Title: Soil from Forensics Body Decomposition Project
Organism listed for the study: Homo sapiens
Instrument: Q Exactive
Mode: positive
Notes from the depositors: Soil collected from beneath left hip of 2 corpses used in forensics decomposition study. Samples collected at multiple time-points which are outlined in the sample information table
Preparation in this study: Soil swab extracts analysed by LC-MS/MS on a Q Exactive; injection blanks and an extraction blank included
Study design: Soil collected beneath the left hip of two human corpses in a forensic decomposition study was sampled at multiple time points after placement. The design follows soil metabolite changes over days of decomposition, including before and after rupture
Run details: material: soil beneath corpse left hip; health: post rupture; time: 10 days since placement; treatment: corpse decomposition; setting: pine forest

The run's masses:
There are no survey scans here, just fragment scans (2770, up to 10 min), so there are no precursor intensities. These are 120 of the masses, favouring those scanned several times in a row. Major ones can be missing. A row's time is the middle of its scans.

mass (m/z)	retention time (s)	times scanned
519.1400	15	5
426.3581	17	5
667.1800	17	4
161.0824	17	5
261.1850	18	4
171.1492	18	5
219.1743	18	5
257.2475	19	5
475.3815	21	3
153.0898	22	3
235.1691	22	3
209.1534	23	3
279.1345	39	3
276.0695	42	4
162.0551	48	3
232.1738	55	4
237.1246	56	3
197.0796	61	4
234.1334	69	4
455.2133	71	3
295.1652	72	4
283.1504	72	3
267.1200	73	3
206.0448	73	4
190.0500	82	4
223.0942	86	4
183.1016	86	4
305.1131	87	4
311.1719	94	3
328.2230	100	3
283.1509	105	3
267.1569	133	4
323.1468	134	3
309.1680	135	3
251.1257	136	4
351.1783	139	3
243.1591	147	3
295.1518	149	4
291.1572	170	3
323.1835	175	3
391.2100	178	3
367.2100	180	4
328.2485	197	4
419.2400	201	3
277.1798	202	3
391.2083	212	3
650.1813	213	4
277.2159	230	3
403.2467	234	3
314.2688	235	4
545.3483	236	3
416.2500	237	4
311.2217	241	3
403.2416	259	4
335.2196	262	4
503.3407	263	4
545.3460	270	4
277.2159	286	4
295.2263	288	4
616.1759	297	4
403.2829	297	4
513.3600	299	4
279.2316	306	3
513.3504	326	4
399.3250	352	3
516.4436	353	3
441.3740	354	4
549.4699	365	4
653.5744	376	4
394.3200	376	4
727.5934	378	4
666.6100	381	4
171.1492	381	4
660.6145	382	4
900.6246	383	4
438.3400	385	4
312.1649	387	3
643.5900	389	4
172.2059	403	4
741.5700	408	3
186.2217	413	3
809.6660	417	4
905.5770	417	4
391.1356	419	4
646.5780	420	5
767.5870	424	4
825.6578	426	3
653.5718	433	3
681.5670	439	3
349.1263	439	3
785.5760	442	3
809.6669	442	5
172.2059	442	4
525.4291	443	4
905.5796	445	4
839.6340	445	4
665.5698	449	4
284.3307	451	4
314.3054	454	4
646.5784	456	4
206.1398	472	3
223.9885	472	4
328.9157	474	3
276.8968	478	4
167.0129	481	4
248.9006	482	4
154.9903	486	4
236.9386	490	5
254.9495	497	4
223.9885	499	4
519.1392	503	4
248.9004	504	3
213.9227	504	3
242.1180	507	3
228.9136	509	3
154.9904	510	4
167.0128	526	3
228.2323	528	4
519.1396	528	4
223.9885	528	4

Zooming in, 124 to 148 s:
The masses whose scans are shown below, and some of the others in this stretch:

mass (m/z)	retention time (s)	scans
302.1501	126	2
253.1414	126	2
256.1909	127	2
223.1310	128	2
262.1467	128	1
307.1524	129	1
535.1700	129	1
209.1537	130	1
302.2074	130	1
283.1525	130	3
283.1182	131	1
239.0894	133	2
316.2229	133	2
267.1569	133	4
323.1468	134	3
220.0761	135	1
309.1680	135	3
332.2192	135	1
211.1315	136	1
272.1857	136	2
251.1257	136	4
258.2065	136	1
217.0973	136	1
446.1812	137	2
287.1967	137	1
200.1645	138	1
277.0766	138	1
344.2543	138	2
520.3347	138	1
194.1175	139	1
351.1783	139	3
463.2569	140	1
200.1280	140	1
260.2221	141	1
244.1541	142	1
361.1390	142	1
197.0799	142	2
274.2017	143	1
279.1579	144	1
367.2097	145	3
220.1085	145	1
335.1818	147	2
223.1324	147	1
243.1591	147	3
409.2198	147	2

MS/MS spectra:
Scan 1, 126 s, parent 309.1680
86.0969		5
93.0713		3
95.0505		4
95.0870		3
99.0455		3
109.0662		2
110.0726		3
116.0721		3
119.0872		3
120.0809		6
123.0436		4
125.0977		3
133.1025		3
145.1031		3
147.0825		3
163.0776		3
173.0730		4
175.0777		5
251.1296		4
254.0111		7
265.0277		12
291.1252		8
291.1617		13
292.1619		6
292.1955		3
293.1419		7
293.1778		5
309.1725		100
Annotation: By mass alone: 120.0809 C8H10N+, 86.0969 C5H12N+.

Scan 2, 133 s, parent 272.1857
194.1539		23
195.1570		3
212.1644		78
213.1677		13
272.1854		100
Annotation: The ion is C14H26NO4+. (p = 0.99).
Annotated peaks: 272.1854 C14H26NO4+ precursor; 212.1644 C12H22NO2+ (C2H4O2 lost); 194.1539 C12H20NO+ (C2H6O3 lost)

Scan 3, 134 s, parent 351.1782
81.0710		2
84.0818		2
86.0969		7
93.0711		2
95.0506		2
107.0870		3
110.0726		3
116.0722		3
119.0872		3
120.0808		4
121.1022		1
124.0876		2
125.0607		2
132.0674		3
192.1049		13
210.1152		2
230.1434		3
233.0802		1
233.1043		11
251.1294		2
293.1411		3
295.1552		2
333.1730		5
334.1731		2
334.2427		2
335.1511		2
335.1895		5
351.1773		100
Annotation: By mass alone: 125.0607 C7H9O2+, 120.0808 C8H10N+, 93.0711 C7H9+, 86.0969 C5H12N+, 84.0818 C5H10N+, 81.0710 C6H9+.

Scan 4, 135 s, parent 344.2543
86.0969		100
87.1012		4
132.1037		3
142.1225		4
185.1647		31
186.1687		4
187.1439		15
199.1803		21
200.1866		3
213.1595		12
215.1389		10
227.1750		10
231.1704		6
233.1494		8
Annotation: Tentatively Val-Leu-Ile, CCC(C)C(NC(=O)C(CC(C)C)NC(=O)C(N)C(C)C)C(=O)O or a related isomer (C17H33N3O4, [M+H]+). (p = 0.50). Class: Polypeptides.
Annotated peaks: 233.1494 C10H21N2O4+; 231.1704 C11H23N2O3+; 227.1750 C12H23N2O2+; 215.1389 C10H19N2O3+; 213.1595 C11H21N2O2+; 199.1803 C11H23N2O+; 187.1439 C9H19N2O2+; 185.1647 C10H21N2O+; 142.1225 C8H16NO+; 86.0969 C5H12N+

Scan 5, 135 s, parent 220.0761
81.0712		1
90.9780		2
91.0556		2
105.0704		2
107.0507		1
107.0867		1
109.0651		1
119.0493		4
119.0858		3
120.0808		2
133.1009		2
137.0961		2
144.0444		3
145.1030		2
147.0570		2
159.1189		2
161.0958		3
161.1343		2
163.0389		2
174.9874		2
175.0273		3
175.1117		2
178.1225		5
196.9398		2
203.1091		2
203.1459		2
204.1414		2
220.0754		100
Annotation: By mass alone: 107.0867 C8H11+.

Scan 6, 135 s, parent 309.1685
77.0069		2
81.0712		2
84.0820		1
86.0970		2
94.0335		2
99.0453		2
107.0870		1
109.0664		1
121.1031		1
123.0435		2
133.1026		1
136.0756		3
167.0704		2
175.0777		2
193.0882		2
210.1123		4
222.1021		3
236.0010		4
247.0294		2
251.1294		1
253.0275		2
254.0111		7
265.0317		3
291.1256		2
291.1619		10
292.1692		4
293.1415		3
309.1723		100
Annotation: By mass alone: 99.0453 C5H7O2+, 86.0970 C5H12N+, 84.0820 C5H10N+.

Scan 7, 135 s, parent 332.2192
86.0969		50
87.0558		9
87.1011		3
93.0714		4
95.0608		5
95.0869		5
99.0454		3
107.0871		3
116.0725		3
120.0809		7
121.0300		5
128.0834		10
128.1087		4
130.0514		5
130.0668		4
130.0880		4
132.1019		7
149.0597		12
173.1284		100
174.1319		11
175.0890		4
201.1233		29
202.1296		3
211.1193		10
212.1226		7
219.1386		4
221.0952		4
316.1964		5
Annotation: Tentatively Ser-Ile-Leu, CCC(C)C(NC(=O)C(N)CO)C(=O)NC(CC(C)C)C(=O)O or a related isomer (C15H29N3O5, [M+H]+). (p = 0.51). Class: Carboxylic acids and derivatives.
Annotated peaks: 219.1386 C14H19O2+; 201.1233 C9H17N2O3+; 173.1284 C8H17N2O2+; 149.0597 C9H9O2+; 132.1019 C6H14NO2+; 120.0809 C8H10N+; 95.0608 C5H7N2+; 87.0558 C3H7N2O+; 86.0969 C5H12N+

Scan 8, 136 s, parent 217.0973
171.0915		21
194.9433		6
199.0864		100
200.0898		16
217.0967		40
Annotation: C12H13N2O2+; most likely C12H12N2O2 as [M+H]+. No structure assigned. (p = 0.90).
Annotated peaks: 217.0967 C12H13N2O2+ precursor; 199.0864 C12H11N2O+ (H2O lost); 171.0915 C11H11N2+ (CH2O2 lost)

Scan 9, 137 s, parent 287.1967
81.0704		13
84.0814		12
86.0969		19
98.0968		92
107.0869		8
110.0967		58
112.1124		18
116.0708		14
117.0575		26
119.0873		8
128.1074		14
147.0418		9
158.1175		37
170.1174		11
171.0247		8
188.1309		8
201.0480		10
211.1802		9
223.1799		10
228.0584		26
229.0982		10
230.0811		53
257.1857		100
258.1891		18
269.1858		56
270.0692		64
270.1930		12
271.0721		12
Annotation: Tentative composition C14H27N2O4+. (p = 0.51).
Annotated peaks: 269.1858 C14H25N2O3+ (H2O lost); 257.1857 C13H25N2O3+ (CH2O lost); 223.1799 C13H23N2O+ (CH2O2 + H2O lost); 211.1802 C12H23N2O+ (C2H4O3 lost); 170.1174 C9H16NO2+; 158.1175 C8H16NO2+; 128.1074 C7H14NO+; 117.0575 C8H7N+•; 116.0708 C5H10NO2+; 112.1124 C7H14N+; 110.0967 C7H12N+; 98.0968 C6H12N+; 86.0969 C5H12N+; 84.0814 C5H10N+; 81.0704 C6H9+

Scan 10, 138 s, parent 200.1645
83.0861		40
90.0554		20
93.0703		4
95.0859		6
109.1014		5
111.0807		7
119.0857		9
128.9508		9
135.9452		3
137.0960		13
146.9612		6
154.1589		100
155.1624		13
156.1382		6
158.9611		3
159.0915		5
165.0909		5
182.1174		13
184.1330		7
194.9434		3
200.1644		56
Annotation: C11H22NO2+; most likely C11H21NO2 as [M+H]+. No structure assigned. (p = 0.90). Class: Carboxylic acids and derivatives.
Annotated peaks: 200.1644 C11H22NO2+ precursor; 184.1330 C10H18NO2+ (CH4 lost); 156.1382 C9H18NO+ (C2H4O lost); 154.1589 C10H20N+ (CH2O2 lost); 137.0960 C9H13O+; 119.0857 C9H11+; 111.0807 C7H11O+ (C4H11NO lost); 109.1014 C8H13+ (C3H9NO2 lost); 95.0859 C7H11+; 90.0554 C3H8NO2+; 83.0861 C6H11+

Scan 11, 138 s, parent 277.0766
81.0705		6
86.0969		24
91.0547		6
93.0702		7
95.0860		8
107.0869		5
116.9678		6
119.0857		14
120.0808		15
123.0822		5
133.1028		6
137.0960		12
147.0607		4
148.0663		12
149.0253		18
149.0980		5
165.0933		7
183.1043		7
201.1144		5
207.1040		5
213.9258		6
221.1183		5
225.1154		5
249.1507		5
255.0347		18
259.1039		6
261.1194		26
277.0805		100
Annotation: By mass alone: 120.0808 C8H10N+, 81.0705 C6H9+.

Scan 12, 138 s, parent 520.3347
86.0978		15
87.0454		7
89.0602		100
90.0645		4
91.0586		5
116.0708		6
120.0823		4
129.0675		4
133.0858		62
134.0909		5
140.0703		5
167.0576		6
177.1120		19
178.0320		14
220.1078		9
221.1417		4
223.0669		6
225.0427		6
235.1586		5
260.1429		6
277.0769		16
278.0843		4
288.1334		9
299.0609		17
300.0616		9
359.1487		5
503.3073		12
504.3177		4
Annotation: Likely undecaethylene glycol, OCCOCCOCCOCCOCCOCCOCCOCCOCCOCCOCCO (C22H46O12, [M+NH4]+). (p = 0.83). Class: Organooxygen compounds.
Structure candidates for C22H46O12 [M+NH4]+, most likely first: undecaethylene glycol, OCCOCCOCCOCCOCCOCCOCCOCCOCCOCCOCCO (0.83); not listed (0.17)
Annotated peaks: 503.3073 C22H47O12+ (NH3 lost); 277.0769 C7H17O11+; 260.1429 C19H18N+; 177.1120 C8H17O4+ from *CCOCCOCCOCCO; 89.0602 C4H9O2+ from *CCOCCO

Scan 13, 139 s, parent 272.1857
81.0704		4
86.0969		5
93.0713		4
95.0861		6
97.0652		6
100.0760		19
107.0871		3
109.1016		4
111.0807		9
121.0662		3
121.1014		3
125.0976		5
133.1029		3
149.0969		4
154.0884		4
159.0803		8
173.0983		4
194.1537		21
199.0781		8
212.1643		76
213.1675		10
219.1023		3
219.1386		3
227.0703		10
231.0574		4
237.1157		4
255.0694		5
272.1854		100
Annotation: C14H26NO4+; most likely C14H25NO4 as [M+H]+. No structure assigned. (p = 0.79).
Annotated peaks: 272.1854 C14H26NO4+ precursor; 219.1386 C14H19O2+ (2 H2O + NH3 lost); 212.1643 C12H22NO2+ (C2H4O2 lost); 194.1537 C12H20NO+ (C2H6O3 lost); 159.0803 C11H11O+; 149.0969 C10H13O+; 111.0807 C7H11O+; 109.1016 C8H13+; 100.0760 C5H10NO+; 97.0652 C6H9O+; 95.0861 C7H11+; 86.0969 C5H12N+; 81.0704 C6H9+

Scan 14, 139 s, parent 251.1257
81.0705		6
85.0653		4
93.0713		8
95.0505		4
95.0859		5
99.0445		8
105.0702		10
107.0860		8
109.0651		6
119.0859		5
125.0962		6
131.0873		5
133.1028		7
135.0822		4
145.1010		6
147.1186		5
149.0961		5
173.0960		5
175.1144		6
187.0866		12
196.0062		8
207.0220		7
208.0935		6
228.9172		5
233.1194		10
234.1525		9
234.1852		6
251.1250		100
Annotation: The ion is C12H20NaO4+. This ion alone may not settle the call.

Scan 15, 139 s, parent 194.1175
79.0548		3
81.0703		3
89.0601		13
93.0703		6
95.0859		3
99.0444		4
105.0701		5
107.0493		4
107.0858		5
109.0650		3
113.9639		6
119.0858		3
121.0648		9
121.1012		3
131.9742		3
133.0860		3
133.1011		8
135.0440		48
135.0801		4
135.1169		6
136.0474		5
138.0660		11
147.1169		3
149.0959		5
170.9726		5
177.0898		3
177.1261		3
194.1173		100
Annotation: The ion is C11H16NO2+. (p = 0.95).
Annotated peaks: 194.1173 C11H16NO2+ precursor; 149.0959 C10H13O+ (CH3NO lost); 135.0801 C9H11O+ (C2H5NO lost); 135.0440 C8H7O2+ (C3H9N lost); 121.0648 C8H9O+ (C3H7NO lost); 119.0858 C9H11+ (C2H5NO2 lost); 109.0650 C7H9O+ (C4H7NO lost); 107.0858 C8H11+ (C3H5NO2 lost); 107.0493 C7H7O+ (C4H9NO lost); 105.0701 C8H9+ (C3H7NO2 lost); 99.0444 C5H7O2+ (C6H9N lost); 95.0859 C7H11+ (C4H5NO2 lost); 93.0703 C7H9+; 81.0703 C6H9+; 79.0548 C6H7+

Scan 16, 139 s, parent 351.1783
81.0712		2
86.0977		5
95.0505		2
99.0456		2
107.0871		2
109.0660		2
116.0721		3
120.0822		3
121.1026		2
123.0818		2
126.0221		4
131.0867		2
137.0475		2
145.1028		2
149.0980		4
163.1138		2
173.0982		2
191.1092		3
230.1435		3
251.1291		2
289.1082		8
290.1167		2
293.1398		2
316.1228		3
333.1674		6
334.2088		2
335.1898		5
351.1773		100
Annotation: Precursor loses H2O to 333.1674. By mass alone: 131.0867 C10H11+, 109.0660 C7H9O+.

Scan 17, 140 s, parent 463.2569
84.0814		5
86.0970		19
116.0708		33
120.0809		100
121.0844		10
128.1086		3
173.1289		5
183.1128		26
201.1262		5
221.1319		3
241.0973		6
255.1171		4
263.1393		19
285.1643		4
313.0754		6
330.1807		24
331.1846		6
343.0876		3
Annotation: Tentative composition C20H39N4O6S+. This spectrum alone may not be enough to confirm it. (p = 0.55).
Annotated peaks: 330.1807 C18H24N3O3+; 285.1643 C14H25N2O2S+; 183.1128 C9H15N2O2+; 173.1289 C8H17N2O2+; 120.0809 C8H10N+; 116.0708 C5H10NO2+; 86.0970 C5H12N+; 84.0814 C5H10N+

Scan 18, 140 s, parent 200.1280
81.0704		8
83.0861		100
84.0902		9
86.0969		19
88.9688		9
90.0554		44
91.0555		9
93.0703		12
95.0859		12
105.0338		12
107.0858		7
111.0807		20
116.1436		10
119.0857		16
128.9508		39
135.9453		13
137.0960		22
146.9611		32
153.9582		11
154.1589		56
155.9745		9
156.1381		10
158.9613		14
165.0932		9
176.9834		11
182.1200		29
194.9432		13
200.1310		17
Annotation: C10H18NO3+; most likely C10H17NO3 as [M+H]+. No structure assigned. (p = 0.80).
Annotated peaks: 156.1381 C9H18NO+ (CO2 lost); 137.0960 C9H13O+ (CH5NO2 lost); 119.0857 C9H11+; 116.1436 C7H18N+ (C3O3 lost); 111.0807 C7H11O+ (C3H7NO2 lost); 107.0858 C8H11+ (C2H7NO3 lost); 105.0338 C7H5O+; 95.0859 C7H11+; 93.0703 C7H9+; 90.0554 C3H8NO2+; 86.0969 C5H12N+; 83.0861 C6H11+; 81.0704 C6H9+

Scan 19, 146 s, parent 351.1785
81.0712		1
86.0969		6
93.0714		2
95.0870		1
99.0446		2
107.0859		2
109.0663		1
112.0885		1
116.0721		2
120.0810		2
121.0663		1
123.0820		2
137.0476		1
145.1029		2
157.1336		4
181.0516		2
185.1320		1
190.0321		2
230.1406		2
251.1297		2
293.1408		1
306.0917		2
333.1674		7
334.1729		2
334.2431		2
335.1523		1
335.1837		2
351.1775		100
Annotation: Precursor loses H2O to 333.1674. By mass alone: 120.0810 C8H10N+, 107.0859 C8H11+, 99.0446 C5H7O2+, 86.0969 C5H12N+.

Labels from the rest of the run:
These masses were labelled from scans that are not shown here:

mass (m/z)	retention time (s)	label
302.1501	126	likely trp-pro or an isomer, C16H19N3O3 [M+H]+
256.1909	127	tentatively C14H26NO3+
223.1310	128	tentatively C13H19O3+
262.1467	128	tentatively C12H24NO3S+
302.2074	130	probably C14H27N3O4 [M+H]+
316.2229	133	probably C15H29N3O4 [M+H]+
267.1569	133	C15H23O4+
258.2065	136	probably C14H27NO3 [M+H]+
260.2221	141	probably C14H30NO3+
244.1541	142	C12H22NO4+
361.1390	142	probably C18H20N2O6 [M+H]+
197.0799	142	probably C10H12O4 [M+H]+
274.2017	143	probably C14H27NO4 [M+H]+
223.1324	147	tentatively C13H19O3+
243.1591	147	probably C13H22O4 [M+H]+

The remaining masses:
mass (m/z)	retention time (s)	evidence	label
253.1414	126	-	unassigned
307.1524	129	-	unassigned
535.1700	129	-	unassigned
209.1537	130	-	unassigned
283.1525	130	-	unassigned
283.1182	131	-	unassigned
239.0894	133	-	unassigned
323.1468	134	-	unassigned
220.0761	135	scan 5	unassigned
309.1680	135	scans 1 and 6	unassigned
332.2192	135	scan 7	tentatively Ser-Ile-Leu or an isomer, C15H29N3O5 [M+H]+
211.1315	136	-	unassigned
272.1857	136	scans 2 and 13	probably C14H25NO4 [M+H]+
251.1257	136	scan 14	probably C12H20NaO4+
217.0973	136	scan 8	probably C12H12N2O2 [M+H]+
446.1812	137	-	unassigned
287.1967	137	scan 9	tentatively C14H27N2O4+
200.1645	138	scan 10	probably C11H21NO2 [M+H]+
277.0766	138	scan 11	unassigned
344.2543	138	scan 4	tentatively Val-Leu-Ile or an isomer, C17H33N3O4 [M+H]+
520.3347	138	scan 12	likely undecaethylene glycol, C22H46O12 [M+NH4]+, usually a lab contaminant
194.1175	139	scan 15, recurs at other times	C11H16NO2+ (perhaps background, or a peak's tail)
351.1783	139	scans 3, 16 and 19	unassigned
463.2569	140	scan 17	tentatively C20H39N4O6S+
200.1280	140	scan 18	probably C10H17NO3 [M+H]+
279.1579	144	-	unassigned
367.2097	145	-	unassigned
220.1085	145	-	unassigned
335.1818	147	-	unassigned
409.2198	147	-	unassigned